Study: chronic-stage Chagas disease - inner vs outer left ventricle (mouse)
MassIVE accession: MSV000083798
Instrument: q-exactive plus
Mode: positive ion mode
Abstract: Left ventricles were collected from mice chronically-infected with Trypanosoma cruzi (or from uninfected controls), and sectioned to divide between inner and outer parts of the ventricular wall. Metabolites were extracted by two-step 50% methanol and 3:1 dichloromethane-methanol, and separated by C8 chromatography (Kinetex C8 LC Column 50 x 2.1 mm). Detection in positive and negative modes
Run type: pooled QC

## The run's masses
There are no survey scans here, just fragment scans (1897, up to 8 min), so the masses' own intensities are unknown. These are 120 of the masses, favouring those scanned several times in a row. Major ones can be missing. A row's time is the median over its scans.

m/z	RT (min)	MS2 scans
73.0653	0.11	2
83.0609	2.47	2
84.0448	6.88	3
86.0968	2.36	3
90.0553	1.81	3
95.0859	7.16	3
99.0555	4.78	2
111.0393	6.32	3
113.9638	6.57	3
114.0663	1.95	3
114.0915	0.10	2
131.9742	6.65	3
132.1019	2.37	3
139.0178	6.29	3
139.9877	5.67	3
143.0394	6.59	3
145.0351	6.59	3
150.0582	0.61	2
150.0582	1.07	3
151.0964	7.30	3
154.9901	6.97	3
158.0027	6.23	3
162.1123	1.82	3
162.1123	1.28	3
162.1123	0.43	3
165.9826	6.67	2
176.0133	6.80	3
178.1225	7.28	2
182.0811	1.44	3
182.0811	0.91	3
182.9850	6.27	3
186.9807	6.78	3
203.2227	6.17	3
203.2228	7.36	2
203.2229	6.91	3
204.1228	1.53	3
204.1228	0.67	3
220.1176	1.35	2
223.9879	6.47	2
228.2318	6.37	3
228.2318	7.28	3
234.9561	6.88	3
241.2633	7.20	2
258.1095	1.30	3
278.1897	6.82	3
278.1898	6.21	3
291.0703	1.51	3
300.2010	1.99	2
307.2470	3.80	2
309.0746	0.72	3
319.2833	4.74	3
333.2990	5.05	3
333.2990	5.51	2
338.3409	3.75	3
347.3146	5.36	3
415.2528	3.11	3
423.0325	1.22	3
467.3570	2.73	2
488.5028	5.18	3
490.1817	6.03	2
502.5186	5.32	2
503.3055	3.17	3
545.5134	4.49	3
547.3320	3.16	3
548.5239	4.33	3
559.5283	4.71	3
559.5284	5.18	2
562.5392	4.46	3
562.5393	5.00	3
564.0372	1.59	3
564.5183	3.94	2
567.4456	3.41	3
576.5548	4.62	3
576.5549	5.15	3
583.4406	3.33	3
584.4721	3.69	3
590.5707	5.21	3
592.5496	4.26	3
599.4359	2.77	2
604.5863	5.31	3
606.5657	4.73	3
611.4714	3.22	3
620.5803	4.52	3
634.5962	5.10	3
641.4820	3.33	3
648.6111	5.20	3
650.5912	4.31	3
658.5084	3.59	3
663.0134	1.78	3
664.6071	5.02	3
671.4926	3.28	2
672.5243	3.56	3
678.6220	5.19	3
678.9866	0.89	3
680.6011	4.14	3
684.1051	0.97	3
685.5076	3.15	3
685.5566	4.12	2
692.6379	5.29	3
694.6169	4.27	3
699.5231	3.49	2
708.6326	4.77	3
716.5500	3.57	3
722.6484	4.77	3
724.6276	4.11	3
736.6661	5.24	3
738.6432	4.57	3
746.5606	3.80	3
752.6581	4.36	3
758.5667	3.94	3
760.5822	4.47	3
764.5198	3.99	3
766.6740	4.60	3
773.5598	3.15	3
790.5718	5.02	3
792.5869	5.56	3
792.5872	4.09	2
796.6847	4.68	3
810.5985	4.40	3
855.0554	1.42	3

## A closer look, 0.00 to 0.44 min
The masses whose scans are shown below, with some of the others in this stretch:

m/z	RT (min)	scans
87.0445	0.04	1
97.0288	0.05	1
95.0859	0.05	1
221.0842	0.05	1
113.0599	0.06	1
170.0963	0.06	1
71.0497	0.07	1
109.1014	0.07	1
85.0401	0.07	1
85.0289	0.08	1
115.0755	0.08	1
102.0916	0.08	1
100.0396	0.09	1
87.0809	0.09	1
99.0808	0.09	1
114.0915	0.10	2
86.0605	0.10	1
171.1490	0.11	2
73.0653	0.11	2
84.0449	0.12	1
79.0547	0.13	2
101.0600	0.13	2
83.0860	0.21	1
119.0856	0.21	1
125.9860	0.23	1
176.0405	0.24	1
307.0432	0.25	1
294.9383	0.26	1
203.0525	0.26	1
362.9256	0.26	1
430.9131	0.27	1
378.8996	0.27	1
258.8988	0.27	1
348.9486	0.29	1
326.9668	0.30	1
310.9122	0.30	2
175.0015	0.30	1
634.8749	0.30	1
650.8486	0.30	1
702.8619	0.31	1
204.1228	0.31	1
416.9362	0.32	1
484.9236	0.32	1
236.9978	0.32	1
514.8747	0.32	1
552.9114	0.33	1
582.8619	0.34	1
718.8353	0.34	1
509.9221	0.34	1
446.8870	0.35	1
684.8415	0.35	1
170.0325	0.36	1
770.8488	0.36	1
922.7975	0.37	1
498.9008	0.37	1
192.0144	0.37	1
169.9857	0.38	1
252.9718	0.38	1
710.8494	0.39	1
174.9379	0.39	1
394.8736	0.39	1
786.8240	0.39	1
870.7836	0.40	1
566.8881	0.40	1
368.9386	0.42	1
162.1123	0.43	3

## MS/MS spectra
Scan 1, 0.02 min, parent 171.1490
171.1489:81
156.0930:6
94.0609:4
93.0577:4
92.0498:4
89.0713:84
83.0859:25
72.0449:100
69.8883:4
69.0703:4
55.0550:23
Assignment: Likely formula C9H18N2O ([M+H]+, ion C9H19N2O+).
Annotated peaks: 55.0550: C4H7+ | 69.0703: C5H9+ | 72.0449: C3H6NO+ | 83.0859: C6H11+ | 89.0713: C3H9N2O+ | 92.0498: C6H6N+ | 171.1489: C9H19N2O+ (precursor)
Candidates for C9H18N2O [M+H]+, with the chance of each: 3-Cyclohexyl-1,1-dimethylurea, CN(C)C(=O)NC1CCCCC1 0.28 | none of these 0.72

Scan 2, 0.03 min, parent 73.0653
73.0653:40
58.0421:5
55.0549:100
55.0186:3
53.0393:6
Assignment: Tentative composition C4H9O+.
Annotated peaks: 55.0549: C4H7+ | 73.0653: C4H9O+ (precursor)
Candidates for C4H8O [M+H]+, with the chance of each: 2-methylpropanal, CC(C)C=O 0.18 | Butanone, CCC(C)=O 0.14 | Butanal, CCCC=O 0.06 | none of these 0.62

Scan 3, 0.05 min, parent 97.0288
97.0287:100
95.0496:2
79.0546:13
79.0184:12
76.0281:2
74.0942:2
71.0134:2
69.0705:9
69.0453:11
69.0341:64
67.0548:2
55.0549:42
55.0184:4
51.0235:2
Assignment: Likely formula C5H4O2 ([M+H]+, ion C5H5O2+).
Annotated peaks: 55.0184: C3H3O+ | 69.0341: C4H5O+ | 79.0184: C5H3O+ | 97.0287: C5H5O2+ (precursor)
Candidates for C5H4O2 [M+H]+, with the chance of each: 4-Pyrone, O=c1ccocc1 0.15 | 4-Cyclopentene-1,3-dione, O=C1C=CC(=O)C1 0.04 | 2-Pyrone, O=c1cccco1 0.04 | C#CC(=O)C=CO (in silico) 0.03 | none of these 0.74

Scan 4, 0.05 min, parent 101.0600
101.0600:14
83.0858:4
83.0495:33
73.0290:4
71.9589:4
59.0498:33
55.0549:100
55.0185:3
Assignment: Likely formula C5H8O2 ([M+H]+, ion C5H9O2+).
Annotated peaks: 55.0549: C4H7+ | 59.0498: C3H7O+ | 73.0290: C3H5O2+ | 83.0495: C5H7O+ | 101.0600: C5H9O2+ (precursor)
Candidates for C5H8O2 [M+H]+, with the chance of each: 5-valerolactone, O=C1CCCCO1 0.48 | pent-2-enoic acid, CCC=CC(=O)O 0.09 | 4-ethyloxetan-2-one, CCC1CC(=O)O1 0.05 | none of these 0.38

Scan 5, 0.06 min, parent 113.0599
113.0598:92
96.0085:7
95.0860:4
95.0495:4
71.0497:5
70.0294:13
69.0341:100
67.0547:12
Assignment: [M+H-H2O]+ of C6H10O3; best candidate, uncertain: (Hydroxyethyl)methacrylate, C=C(C)C(=O)OCCO.
Annotated peaks: 67.0547: C5H7+ | 69.0341: C4H5O+ | 71.0497: C4H7O+ | 95.0495: C6H7O+ | 113.0598: C6H9O2+ (precursor)
Candidates for C6H10O3 [M+H-H2O]+, with the chance of each: (Hydroxyethyl)methacrylate, C=C(C)C(=O)OCCO 0.64 | none of these 0.36

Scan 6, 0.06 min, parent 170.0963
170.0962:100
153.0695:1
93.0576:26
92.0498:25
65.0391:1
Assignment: The ion is C12H12N+. Likely class: Benzene and substituted derivatives.
Annotated peaks: 92.0498: C6H6N+ | 93.0576: C6H7N+• | 170.0962: C12H12N+ (precursor)

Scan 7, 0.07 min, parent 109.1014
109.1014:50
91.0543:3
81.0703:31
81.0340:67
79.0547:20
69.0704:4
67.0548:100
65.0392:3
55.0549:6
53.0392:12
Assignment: The ion is C8H13+.
Annotated peaks: 53.0392: C4H5+ | 55.0549: C4H7+ | 67.0548: C5H7+ | 79.0547: C6H7+ | 81.0703: C6H9+ | 109.1014: C8H13+ (precursor)

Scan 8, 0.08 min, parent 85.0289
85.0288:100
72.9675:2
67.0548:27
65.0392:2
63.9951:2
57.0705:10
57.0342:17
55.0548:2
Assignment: Likely formula C4H4O2 ([M+H]+, ion C4H5O2+).

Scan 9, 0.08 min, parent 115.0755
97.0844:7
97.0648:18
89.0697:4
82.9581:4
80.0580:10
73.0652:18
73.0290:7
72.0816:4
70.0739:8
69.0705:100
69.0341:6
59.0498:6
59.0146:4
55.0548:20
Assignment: Likely formula C6H10O2 ([M+H]+, ion C6H11O2+). Likely class: Lactones.
Annotated peaks: 55.0548: C4H7+ | 59.0498: C3H7O+ | 69.0341: C4H5O+ | 69.0705: C5H9+ | 73.0290: C3H5O2+ | 73.0652: C4H9O+ | 97.0648: C6H9O+

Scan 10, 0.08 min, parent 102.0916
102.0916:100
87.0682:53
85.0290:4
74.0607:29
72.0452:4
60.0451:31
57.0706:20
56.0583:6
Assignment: The ion is C5H12NO+.
Annotated peaks: 57.0706: C4H9+ | 60.0451: C2H6NO+ | 72.0452: C3H6NO+ | 74.0607: C3H8NO+ | 102.0916: C5H12NO+ (precursor)

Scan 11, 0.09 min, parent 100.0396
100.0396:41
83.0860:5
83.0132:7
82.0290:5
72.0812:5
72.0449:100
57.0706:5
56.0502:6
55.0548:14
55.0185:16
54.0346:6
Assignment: [M+H]+ of C4H5NO2; best candidate, uncertain: Succinimide, O=C1CCC(=O)N1.
Annotated peaks: 54.0346: C3H4N+ | 55.0185: C3H3O+ | 56.0502: C3H6N+ | 72.0449: C3H6NO+ | 82.0290: C4H4NO+ | 83.0132: C4H3O2+ | 100.0396: C4H6NO2+ (precursor)
Candidates for C4H5NO2 [M+H]+, with the chance of each: Succinimide, O=C1CCC(=O)N1 0.56 | 5-iminooxolan-2-one, N=C1CCC(=O)O1 0.12 | none of these 0.32

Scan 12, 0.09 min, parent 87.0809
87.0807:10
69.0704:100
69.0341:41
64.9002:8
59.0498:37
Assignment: Likely formula C5H10O ([M+H]+, ion C5H11O+). Likely class: Organooxygen compounds.
Annotated peaks: 59.0498: C3H7O+ | 69.0704: C5H9+ | 87.0807: C5H11O+ (precursor)
Candidates for C5H10O [M+H]+, with the chance of each: 2-methyl-3-buten-2-ol, C=CC(C)(C)O 0.36 | Cyclopentanol, OC1CCCC1 0.08 | 2-Pentanone, CCCC(C)=O 0.03 | Isovaleraldehyde, CC(C)CC=O 0.03 | 2-methylbutanal, CCC(C)C=O 0.03 | none of these 0.47

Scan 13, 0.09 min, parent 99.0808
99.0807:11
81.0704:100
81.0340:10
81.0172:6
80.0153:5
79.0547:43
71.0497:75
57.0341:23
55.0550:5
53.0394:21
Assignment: Likely formula C6H10O ([M+H]+, ion C6H11O+). Likely class: Organooxygen compounds.
Annotated peaks: 53.0394: C4H5+ | 55.0550: C4H7+ | 57.0341: C3H5O+ | 71.0497: C4H7O+ | 81.0704: C6H9+ | 99.0807: C6H11O+ (precursor)
Candidates for C6H10O [M+H]+, with the chance of each: hexenal, CCCC=CC=O 0.32 | Cyclohexanone, O=C1CCCCC1 0.13 | 4-hexen-3-one, CC=CC(=O)CC 0.04 | none of these 0.51

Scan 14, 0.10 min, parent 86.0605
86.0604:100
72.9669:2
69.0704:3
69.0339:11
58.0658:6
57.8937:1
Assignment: [M+H]+ of C4H7NO; best candidate, uncertain: 2-Pyrrolidinone, OC1=NCCC1.
Annotated peaks: 58.0658: C3H8N+ | 69.0339: C4H5O+ | 86.0604: C4H8NO+ (precursor)
Candidates, with the chance of each: 2-Pyrrolidinone, OC1=NCCC1 as [M+H]+ 0.54 | gamma-Aminobutyric acid, NCCCC(=O)O as [M+H-H2O]+ 0.03 | none of these 0.43

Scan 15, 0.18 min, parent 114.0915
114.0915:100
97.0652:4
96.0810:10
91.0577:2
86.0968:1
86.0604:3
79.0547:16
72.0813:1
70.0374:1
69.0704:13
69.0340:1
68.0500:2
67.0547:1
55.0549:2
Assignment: The ion is C6H12NO+.
Annotated peaks: 55.0549: C4H7+ | 67.0547: C5H7+ | 68.0500: C4H6N+ | 69.0340: C4H5O+ | 69.0704: C5H9+ | 72.0813: C4H10N+ | 79.0547: C6H7+ | 86.0604: C4H8NO+ | 86.0968: C5H12N+ | 96.0810: C6H10N+ | 97.0652: C6H9O+ | 114.0915: C6H12NO+ (precursor)

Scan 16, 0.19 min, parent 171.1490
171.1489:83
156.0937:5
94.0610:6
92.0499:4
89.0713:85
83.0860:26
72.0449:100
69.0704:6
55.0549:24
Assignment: Likely formula C9H18N2O ([M+H]+, ion C9H19N2O+).
Annotated peaks: 55.0549: C4H7+ | 69.0704: C5H9+ | 72.0449: C3H6NO+ | 83.0860: C6H11+ | 89.0713: C3H9N2O+ | 171.1489: C9H19N2O+ (precursor)
Candidates for C9H18N2O [M+H]+, with the chance of each: 3-Cyclohexyl-1,1-dimethylurea, CN(C)C(=O)NC1CCCCC1 0.50 | none of these 0.50

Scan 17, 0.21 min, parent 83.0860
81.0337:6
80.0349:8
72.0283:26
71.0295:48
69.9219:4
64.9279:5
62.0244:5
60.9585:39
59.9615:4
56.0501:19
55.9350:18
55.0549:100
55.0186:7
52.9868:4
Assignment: Mass differences fit C2H4 to 55.0549. By mass alone: 55.0549 C4H7+. Formula: undetermined. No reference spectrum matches.

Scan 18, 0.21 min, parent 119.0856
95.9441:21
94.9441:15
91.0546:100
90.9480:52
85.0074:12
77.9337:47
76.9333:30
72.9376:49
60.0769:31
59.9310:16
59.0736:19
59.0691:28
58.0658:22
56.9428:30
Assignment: Mass differences fit C2H4 to 91.0546. By mass alone: 91.0546 C7H7+. Formula: undetermined. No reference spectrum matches.

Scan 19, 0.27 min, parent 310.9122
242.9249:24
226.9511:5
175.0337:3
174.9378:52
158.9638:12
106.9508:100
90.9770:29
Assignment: Reads as inorganic or metal-containing ion.

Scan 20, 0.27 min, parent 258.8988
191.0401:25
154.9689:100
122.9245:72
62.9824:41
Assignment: Reads as inorganic or metal-containing ion.

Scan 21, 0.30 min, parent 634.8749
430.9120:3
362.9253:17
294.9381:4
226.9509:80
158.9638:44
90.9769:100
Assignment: Reads as salt cluster ion.

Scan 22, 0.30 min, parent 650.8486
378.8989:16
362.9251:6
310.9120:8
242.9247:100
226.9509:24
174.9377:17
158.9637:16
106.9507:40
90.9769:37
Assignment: Reads as inorganic or metal-containing ion.

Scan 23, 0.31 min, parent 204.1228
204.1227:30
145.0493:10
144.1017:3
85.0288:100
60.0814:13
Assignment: The ion is C9H18NO4+. Likely class: Carboxylic acids and derivatives.
Annotated peaks: 60.0814: C3H10N+ | 85.0288: C4H5O2+ | 145.0493: C6H9O4+ | 204.1227: C9H18NO4+ (precursor)

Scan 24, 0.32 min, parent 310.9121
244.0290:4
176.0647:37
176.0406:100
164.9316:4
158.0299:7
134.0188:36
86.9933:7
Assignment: Reads as inorganic or metal-containing ion. This scan alone may not settle the call.

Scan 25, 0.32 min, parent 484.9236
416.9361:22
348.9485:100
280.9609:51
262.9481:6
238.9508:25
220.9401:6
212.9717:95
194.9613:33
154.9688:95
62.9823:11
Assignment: Reads as inorganic or metal-containing ion.

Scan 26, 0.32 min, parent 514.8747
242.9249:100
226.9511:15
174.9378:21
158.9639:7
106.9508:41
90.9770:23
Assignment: Reads as inorganic or metal-containing ion.

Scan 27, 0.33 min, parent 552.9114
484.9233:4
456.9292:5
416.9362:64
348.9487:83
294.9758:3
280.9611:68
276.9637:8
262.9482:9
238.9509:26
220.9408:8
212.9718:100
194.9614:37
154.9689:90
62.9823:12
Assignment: Reads as inorganic or metal-containing ion.

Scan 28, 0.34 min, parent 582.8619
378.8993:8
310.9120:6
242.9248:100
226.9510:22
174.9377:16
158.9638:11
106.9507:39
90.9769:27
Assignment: Reads as inorganic or metal-containing ion.

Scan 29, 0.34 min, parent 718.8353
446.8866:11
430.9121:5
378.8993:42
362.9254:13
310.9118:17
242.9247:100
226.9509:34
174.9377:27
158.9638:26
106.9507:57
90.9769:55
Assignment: Reads as salt cluster ion (C10H10O20Na10K+).

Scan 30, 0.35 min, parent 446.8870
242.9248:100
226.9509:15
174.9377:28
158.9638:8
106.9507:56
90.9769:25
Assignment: Reads as inorganic or metal-containing ion.

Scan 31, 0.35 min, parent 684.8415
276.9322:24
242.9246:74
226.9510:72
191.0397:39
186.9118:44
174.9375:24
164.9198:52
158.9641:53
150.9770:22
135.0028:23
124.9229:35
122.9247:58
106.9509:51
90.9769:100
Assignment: Reads as inorganic or metal-containing ion.

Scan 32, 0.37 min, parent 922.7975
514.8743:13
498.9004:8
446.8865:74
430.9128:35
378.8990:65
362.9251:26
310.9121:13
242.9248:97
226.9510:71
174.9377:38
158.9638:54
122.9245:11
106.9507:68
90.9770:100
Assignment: Reads as salt cluster ion (C13H9O22F6Na11K+).

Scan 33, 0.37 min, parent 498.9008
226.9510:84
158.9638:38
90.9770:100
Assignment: Reads as salt cluster ion.

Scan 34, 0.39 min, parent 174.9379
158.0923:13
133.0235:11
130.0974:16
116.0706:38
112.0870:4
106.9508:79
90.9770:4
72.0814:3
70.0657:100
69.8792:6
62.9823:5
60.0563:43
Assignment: Formula: undetermined. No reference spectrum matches.

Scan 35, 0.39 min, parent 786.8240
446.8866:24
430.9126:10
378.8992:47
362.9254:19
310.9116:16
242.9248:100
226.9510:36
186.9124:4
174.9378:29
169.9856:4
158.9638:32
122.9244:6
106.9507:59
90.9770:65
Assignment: Reads as salt cluster ion (C11H7O18F6Na9K+).

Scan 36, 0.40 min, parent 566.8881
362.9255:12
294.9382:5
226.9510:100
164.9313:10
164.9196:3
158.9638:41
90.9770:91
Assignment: Reads as salt cluster ion.

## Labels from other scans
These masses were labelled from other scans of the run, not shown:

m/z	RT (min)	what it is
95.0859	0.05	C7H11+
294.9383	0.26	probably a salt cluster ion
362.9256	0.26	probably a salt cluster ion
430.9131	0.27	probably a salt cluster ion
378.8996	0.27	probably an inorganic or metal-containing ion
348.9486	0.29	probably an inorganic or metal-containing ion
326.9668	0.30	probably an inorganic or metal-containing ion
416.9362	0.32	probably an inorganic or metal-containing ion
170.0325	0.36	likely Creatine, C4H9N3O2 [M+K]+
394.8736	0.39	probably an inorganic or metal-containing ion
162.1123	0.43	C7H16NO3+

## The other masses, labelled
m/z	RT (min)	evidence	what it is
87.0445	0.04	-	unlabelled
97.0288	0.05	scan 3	probably C5H4O2 [M+H]+
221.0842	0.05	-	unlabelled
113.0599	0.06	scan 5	tentatively (Hydroxyethyl)methacrylate, C6H10O3 [M+H-H2O]+, usually a lab contaminant
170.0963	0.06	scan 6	C12H12N+
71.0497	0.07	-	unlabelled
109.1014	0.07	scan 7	C8H13+
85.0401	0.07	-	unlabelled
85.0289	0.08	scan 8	probably C4H4O2 [M+H]+
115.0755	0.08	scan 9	probably C6H10O2 [M+H]+
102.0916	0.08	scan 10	C5H12NO+
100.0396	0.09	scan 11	tentatively Succinimide, C4H5NO2 [M+H]+
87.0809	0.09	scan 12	probably C5H10O [M+H]+
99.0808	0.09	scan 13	probably C6H10O [M+H]+
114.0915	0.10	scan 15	C6H12NO+
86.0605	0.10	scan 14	tentatively 2-Pyrrolidinone, C4H7NO [M+H]+
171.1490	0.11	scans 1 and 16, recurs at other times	probably C9H18N2O [M+H]+ (perhaps background, or a peak's tail)
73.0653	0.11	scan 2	tentatively C4H9O+
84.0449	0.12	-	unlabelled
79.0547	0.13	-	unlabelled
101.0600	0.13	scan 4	probably C5H8O2 [M+H]+
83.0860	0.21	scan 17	unlabelled
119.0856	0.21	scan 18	unlabelled
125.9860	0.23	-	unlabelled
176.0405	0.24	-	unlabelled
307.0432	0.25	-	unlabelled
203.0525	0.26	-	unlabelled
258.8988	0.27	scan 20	probably an inorganic or metal-containing ion
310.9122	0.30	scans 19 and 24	probably an inorganic or metal-containing ion
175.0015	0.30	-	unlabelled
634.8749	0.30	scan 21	probably a salt cluster ion
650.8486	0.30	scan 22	probably an inorganic or metal-containing ion
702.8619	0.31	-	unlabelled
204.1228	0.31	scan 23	C9H18NO4+
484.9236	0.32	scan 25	probably an inorganic or metal-containing ion
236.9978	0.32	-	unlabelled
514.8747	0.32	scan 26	probably an inorganic or metal-containing ion
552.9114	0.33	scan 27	probably an inorganic or metal-containing ion
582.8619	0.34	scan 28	probably an inorganic or metal-containing ion
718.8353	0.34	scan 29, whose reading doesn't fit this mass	unlabelled
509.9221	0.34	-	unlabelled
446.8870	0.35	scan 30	probably an inorganic or metal-containing ion
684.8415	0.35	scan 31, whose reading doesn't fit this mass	unlabelled
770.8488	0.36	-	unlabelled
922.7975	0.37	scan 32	probably a salt cluster ion
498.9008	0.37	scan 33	probably a salt cluster ion
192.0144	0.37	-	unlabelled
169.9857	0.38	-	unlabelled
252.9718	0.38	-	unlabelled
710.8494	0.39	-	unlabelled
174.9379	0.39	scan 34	unlabelled
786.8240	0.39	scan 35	probably a salt cluster ion
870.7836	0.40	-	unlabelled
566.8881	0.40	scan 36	probably a salt cluster ion
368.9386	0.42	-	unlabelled